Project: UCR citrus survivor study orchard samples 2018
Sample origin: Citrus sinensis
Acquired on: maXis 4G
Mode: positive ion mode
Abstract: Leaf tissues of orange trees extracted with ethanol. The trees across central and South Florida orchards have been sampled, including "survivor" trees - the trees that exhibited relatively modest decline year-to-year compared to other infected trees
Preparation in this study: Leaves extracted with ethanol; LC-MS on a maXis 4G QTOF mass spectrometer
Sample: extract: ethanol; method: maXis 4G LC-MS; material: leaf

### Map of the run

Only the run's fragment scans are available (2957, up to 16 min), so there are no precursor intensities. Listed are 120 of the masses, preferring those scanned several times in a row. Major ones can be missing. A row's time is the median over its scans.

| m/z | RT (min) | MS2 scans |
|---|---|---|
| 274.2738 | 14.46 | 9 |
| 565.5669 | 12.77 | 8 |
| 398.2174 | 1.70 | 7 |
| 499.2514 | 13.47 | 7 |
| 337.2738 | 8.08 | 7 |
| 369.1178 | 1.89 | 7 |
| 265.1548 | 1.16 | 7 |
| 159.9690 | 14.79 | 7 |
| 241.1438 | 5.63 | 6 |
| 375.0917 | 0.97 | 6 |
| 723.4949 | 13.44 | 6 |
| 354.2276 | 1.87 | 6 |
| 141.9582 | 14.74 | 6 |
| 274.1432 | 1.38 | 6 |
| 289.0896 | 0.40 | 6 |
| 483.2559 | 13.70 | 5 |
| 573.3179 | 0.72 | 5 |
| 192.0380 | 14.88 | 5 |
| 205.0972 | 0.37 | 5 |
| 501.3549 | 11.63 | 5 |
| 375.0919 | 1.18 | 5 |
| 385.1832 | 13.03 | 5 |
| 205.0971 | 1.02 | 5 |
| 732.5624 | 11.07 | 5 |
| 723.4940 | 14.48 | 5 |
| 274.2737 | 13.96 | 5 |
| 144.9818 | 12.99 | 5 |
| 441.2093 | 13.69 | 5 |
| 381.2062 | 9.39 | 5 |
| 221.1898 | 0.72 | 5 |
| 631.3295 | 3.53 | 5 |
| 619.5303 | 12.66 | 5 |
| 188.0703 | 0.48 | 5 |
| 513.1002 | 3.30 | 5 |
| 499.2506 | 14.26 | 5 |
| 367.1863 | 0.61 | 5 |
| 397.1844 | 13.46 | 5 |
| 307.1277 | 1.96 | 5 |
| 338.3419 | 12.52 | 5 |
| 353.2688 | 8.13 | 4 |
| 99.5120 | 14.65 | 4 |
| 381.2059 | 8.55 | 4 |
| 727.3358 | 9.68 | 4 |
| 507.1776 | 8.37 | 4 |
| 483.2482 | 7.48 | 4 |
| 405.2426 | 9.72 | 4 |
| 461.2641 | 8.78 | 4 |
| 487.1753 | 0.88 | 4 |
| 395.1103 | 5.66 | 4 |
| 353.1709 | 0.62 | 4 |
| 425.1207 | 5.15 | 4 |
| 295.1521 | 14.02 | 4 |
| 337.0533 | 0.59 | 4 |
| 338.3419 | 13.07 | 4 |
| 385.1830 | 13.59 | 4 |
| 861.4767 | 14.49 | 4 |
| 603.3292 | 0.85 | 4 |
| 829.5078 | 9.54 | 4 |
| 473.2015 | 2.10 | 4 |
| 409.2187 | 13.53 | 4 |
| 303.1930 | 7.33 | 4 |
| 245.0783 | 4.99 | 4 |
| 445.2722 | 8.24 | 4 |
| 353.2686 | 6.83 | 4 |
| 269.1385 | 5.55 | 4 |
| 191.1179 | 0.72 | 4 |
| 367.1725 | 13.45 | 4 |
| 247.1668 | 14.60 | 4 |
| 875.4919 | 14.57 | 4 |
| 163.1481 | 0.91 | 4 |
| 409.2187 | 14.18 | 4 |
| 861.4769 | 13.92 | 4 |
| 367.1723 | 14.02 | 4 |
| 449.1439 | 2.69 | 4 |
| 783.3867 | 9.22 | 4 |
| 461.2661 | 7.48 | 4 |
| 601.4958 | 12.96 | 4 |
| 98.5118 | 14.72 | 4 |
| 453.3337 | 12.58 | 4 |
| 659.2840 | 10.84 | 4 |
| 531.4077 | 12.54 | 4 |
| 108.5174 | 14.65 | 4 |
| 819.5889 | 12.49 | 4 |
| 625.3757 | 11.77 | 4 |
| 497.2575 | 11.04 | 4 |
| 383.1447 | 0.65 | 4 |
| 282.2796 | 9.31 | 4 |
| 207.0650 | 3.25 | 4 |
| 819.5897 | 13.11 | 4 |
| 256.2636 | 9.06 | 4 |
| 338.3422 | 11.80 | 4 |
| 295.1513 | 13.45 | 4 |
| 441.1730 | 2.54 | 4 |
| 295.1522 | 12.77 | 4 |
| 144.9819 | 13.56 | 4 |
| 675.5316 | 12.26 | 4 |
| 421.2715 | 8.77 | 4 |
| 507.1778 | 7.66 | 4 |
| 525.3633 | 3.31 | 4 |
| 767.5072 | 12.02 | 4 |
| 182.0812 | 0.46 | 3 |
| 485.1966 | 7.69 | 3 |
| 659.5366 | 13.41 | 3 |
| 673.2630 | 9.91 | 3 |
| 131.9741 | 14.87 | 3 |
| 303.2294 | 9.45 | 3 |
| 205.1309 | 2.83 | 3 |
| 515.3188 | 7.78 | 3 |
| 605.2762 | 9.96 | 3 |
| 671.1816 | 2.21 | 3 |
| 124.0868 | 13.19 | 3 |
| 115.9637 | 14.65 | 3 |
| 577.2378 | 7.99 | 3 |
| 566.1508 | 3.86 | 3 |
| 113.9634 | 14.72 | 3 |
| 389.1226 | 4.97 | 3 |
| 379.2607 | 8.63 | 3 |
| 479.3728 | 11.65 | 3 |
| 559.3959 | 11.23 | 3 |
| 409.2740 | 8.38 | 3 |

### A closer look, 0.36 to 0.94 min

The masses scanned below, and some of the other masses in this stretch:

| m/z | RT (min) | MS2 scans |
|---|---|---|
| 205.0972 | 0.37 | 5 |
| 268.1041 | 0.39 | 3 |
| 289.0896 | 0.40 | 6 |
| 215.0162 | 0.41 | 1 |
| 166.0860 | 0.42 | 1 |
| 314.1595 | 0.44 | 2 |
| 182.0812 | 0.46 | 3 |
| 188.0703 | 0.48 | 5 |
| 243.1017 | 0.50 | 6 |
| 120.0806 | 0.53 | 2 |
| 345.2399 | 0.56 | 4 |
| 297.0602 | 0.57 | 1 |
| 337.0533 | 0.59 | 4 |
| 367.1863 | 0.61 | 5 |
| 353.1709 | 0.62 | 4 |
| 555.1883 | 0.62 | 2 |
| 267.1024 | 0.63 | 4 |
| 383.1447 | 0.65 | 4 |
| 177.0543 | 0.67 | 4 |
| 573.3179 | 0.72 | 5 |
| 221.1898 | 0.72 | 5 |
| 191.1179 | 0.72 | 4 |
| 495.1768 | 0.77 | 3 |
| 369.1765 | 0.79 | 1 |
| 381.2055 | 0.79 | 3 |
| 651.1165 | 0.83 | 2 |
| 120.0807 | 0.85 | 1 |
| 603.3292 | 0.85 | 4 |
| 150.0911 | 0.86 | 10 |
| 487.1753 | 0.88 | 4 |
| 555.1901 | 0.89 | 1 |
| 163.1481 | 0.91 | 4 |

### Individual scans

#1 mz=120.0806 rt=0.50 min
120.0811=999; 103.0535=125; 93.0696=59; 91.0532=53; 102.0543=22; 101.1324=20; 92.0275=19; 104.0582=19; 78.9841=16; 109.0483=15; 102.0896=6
Assigned product ions: 103.0535 C8H7+, 93.0696 C7H9+. Composition C8H10N+; not identified further. Estimated probability 1.00.

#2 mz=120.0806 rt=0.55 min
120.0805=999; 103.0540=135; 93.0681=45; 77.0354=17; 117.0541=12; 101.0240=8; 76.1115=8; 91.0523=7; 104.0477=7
Neutral losses: NH3 to 103.0540. Composition C8H10N+; not identified further. A better scan would help confirm this. Estimated probability 0.98.

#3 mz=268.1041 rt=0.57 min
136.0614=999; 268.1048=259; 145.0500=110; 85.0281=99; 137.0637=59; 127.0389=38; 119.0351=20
Neutral losses: C5H8O4 to 136.0614. Peaks explained: 136.0614 C5H6N5+, 85.0281 C4H5O2+. Likely Adenosine, Nc1ncnc2c1ncn2C1OC(CO)C(O)C1O (C10H13N5O4, [M+H]+). Estimated probability 0.79.
Structure candidates for C10H13N5O4 [M+H]+, most likely first: Adenosine, Nc1ncnc2c1ncn2C1OC(CO)C(O)C1O (79%); none of these (21%)

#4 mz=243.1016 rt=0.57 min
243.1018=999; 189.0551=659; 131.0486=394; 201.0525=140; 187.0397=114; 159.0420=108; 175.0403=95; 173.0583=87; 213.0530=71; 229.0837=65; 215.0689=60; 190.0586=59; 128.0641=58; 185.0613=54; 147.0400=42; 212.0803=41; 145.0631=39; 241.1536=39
Composition C15H15O3+; not identified further. A better scan would help confirm this.

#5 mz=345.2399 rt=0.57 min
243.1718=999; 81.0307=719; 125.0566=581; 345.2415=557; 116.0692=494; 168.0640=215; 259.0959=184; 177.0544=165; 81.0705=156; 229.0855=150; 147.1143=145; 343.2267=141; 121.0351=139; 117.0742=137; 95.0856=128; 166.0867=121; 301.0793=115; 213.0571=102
Small ions: 95.0856 C7H11+.

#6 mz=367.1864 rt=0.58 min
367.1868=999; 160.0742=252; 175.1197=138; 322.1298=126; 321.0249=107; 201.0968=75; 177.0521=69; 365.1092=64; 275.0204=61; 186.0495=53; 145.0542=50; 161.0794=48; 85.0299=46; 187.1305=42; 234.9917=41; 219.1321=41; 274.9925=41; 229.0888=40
Composition C18H27N2O6+; not identified further. A better scan would help confirm this.

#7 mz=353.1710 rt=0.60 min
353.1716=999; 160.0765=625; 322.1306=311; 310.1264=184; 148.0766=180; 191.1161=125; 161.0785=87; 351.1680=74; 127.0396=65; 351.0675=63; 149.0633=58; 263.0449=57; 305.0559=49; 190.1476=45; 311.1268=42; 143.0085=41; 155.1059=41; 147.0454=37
Best ion formula, uncertain: C17H25N2O6+. A better scan would help confirm this.

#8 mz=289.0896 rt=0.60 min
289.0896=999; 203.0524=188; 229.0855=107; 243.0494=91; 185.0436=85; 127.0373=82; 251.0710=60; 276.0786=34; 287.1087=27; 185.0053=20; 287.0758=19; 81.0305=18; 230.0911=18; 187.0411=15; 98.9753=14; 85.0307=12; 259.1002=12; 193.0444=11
Neutral losses: C6H10O5 to 127.0373. Peaks explained: 203.0524 C6H12NaO6+, 185.0436 C8H9O5+, 185.0053 C5H6NaO6+, 81.0305 C3H6NaO+. Ion C10H18NaO8+, likely [M+Na]+ of C10H18O8; structure open.

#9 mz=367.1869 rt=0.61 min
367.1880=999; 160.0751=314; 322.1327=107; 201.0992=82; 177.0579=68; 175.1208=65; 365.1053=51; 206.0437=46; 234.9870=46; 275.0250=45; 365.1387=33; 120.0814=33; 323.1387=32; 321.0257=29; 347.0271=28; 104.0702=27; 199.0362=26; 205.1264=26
Small ions: 104.0702 C4H10NO2+.

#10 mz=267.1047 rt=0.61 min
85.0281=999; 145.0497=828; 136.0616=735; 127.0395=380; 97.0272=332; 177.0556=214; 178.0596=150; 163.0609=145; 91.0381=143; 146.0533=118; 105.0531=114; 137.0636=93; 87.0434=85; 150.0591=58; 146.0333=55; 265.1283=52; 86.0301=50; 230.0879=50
Small ions: 91.0381 C3H7O3+, 87.0434 C4H7O2+, 85.0281 C4H5O2+.

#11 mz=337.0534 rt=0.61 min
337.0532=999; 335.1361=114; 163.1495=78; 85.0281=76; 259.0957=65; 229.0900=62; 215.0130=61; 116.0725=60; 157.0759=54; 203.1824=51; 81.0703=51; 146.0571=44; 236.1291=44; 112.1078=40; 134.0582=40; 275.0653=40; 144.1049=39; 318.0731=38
Best ion formula, uncertain: C13H14NaO9+. This ion alone may not settle the call.

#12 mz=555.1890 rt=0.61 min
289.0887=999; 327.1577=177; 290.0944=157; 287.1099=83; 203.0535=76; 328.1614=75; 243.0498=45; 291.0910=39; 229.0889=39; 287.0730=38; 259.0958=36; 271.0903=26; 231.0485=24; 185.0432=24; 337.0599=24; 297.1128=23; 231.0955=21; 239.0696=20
Peaks explained: 289.0887 C10H18NaO8+, 287.1099 C11H20NaO7+, 243.0498 C10H11O7+, 203.0535 C8H11O6+. Best ion formula, uncertain: C20H36NaO16+. Estimated probability 0.78.

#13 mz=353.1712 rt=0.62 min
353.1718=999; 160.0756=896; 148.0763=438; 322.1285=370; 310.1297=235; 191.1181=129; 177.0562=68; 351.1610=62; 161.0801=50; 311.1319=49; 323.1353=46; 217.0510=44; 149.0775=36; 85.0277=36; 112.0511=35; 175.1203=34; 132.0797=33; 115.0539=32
Neutral losses: CH5N to 322.1285, C6H10O5 to 191.1181.

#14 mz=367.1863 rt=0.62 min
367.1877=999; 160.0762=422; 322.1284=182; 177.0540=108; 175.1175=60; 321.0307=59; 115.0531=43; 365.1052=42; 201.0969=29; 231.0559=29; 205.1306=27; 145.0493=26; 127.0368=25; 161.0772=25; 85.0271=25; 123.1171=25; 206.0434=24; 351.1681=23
Neutral losses: C2H7N to 322.1284. Small ions: 123.1171 C9H15+, 115.0531 C9H7+.

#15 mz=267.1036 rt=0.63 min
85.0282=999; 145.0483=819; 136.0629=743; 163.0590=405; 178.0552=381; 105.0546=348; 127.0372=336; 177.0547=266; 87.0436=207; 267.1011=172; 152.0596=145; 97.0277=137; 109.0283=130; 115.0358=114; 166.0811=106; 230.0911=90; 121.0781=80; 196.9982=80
Small ions: 109.0283 C6H5O2+, 105.0546 C4H9O3+, 87.0436 C4H7O2+, 85.0282 C4H5O2+.

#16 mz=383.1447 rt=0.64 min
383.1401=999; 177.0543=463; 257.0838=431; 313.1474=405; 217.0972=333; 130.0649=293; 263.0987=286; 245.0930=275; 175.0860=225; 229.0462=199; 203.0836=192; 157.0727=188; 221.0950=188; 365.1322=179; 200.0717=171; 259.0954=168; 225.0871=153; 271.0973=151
Neutral losses: H2O to 365.1322. Small ions: 130.0649 C9H8N+.

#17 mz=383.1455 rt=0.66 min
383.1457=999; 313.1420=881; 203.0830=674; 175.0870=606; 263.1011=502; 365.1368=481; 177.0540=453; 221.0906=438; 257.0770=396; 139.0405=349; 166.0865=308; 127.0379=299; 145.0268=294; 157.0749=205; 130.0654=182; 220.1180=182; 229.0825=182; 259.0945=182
Assigned product ions: 263.1011 C13H15N2O4+, 257.0770 C10H13N2O6+, 221.0906 C11H13N2O3+, 177.0540 C10H9O3+, 175.0870 C10H11N2O+, 166.0865 C9H12NO2+. Ion C17H23N2O8+, likely [M+H]+ of C17H22N2O8; structure open. Estimated probability 0.88.

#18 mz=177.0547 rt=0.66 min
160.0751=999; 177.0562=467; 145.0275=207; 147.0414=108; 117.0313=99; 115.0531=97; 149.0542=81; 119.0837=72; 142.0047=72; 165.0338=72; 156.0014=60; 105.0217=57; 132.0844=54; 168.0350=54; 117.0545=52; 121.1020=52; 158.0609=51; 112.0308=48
Neutral losses: CH4O to 145.0275. Fragment formulas: 145.0275 C9H5O2+, 115.0531 C9H7+. Best ion formula, uncertain: C10H9O3+. Some main peaks are unassigned, so the spectrum may be mixed.

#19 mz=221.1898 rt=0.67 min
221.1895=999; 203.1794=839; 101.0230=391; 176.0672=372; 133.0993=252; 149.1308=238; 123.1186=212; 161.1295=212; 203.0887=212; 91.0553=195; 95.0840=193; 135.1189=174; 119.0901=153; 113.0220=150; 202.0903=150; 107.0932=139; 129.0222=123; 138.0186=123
Neutral losses: H2O to 203.1794. Composition C15H25O+; not identified further. Some main peaks are unassigned, so the spectrum may be mixed.

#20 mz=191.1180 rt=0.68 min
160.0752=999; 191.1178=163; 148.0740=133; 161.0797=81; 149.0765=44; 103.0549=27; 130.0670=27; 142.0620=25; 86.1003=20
Neutral losses: CH5N to 160.0752. Ion C11H15N2O+, likely [M+H]+ of C11H14N2O; structure open. A better scan would help confirm this. Estimated probability 0.88.
Structure candidates for C11H14N2O [M+H]+, most likely first: N-Methylserotonin, CNCCc1c[nH]c2ccc(O)cc12 (22%); Norpsilocin, CNCCc1c[nH]c2cccc(O)c12 (21%); alline, CN1CCC2(O)c3ccccc3NC12 (8%); none of these (49%)

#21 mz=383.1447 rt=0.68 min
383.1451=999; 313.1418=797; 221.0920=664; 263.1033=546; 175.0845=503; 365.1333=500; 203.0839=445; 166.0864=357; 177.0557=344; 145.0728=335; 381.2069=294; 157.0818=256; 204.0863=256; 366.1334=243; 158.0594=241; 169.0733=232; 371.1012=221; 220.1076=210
Neutral losses: H2O to 365.1333, C6H10O5 to 221.0920. Composition C17H23N2O8+; not identified further. A better scan would help confirm this.

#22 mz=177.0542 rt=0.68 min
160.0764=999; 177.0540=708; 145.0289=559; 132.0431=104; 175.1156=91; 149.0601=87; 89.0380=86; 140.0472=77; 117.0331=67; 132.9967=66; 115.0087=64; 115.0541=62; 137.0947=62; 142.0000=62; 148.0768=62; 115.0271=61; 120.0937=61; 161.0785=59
Peaks explained: 149.0601 C9H9O2+, 145.0289 C9H5O2+, 117.0331 C8H5O+, 115.0541 C9H7+, 89.0380 C7H5+. Best ion formula, uncertain: C10H9O3+.

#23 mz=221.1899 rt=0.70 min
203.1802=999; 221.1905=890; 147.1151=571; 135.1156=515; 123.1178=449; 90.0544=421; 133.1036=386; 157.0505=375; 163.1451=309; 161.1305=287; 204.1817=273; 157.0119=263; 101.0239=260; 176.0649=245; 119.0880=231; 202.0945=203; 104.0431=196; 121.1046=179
Composition C15H25O+; not identified further. Some main peaks are unassigned, so the spectrum may be mixed.

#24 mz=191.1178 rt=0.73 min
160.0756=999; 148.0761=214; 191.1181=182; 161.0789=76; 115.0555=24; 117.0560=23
Neutral losses: CH5N to 160.0756. Ion C11H15N2O+, likely [M+H]+ of C11H14N2O; structure open. A better scan would help confirm this. Estimated probability 0.84.
Structure candidates for C11H14N2O [M+H]+, most likely first: N-Methylserotonin, CNCCc1c[nH]c2ccc(O)cc12 (30%); Norpsilocin, CNCCc1c[nH]c2cccc(O)c12 (17%); none of these (53%)

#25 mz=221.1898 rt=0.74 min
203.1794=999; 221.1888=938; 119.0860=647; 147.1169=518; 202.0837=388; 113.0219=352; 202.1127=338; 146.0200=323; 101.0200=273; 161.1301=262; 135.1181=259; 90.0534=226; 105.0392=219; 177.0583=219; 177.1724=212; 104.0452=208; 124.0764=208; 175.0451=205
Neutral losses: H2O to 203.1794. Assigned ions: 203.1794 C15H23+, 147.1169 C11H15+, 119.0860 C9H11+. Composition C15H25O+; not identified further. Some main peaks are unassigned, so the spectrum may be mixed.

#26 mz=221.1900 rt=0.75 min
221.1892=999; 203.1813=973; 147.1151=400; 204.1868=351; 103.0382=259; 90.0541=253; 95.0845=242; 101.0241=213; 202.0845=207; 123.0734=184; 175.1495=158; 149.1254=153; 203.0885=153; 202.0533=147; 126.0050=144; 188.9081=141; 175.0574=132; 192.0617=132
Composition C15H25O+; not identified further. Some main peaks are unassigned, so the spectrum may be mixed.

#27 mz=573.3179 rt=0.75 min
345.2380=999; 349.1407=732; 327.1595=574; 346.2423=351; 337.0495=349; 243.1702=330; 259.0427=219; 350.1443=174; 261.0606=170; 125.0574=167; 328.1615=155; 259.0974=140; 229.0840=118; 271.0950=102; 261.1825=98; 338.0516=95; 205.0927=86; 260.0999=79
Unknown.

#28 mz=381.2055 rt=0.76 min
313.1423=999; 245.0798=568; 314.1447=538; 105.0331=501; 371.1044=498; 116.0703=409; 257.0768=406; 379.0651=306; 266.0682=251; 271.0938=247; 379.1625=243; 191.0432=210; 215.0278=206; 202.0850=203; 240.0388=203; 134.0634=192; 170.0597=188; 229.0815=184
Neutral losses: C5H8 to 313.1423. Best ion formula, uncertain: C24H29O4+. A better scan would help confirm this. Some main peaks are unassigned, so the spectrum may be mixed.

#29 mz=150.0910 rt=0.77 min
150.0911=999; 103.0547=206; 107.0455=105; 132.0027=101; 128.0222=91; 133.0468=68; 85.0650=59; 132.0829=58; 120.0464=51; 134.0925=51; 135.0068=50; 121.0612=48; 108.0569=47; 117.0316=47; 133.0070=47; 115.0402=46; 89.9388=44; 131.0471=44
Fragments: 103.0547 C8H7+, 85.0650 C5H9O+. Best ion formula, uncertain: C9H12NO+.

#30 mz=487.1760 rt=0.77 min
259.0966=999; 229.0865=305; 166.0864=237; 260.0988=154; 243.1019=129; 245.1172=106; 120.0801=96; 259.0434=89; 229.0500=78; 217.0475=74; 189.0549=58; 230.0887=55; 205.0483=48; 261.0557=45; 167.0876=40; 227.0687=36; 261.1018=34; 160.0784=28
Best ion formula, uncertain: C29H27O7+. This spectrum alone may not be enough to confirm it. Estimated probability 0.56.

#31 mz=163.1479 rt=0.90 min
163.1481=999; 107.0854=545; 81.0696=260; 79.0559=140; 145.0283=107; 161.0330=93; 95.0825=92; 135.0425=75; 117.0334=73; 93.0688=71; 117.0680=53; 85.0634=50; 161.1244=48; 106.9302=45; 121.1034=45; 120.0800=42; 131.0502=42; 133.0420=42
Assigned ions: 107.0854 C8H11+, 93.0688 C7H9+, 81.0696 C6H9+. Composition C12H19+; not identified further. Estimated probability 0.98.

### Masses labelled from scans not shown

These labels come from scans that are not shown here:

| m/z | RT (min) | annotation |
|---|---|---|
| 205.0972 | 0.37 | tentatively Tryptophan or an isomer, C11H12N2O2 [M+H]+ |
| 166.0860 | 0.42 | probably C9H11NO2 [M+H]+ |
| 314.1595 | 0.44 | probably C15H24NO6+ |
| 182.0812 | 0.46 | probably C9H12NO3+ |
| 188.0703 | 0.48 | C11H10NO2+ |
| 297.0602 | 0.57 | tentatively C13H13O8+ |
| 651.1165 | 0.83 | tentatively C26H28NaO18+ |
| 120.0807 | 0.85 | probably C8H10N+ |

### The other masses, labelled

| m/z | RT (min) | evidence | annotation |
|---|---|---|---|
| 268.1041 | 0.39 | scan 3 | likely Adenosine, C10H13N5O4 [M+H]+ |
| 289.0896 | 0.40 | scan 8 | probably C10H18O8 [M+Na]+ |
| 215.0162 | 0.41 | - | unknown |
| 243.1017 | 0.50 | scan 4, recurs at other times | probably C15H15O3+ (perhaps background, or a peak's tail) |
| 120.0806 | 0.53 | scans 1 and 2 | C8H10N+ |
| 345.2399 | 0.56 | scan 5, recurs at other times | unknown (perhaps background, or a peak's tail) |
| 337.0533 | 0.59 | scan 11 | tentatively C13H14NaO9+ |
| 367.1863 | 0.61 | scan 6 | probably C18H27N2O6+ |
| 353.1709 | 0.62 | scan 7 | tentatively C17H25N2O6+ |
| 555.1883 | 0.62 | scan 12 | tentatively C20H36NaO16+ |
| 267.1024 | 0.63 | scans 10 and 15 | unknown |
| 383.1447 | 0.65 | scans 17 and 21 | probably C17H22N2O8 [M+H]+ |
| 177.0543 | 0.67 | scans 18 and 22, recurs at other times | tentatively C10H9O3+ (the spectrum may be mixed) (perhaps background, or a peak's tail) |
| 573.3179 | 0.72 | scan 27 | unknown |
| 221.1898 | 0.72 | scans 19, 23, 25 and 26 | probably C15H25O+ (the spectrum may be mixed) |
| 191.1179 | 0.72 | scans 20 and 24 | probably C11H14N2O [M+H]+ |
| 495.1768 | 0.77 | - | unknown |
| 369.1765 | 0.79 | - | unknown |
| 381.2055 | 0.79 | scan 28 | tentatively C24H29O4+ (the spectrum may be mixed) |
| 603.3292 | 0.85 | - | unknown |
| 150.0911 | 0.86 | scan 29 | tentatively C9H12NO+ |
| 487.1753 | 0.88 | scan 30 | tentatively C29H27O7+ |
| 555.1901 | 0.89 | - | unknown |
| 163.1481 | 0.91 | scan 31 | C12H19+ |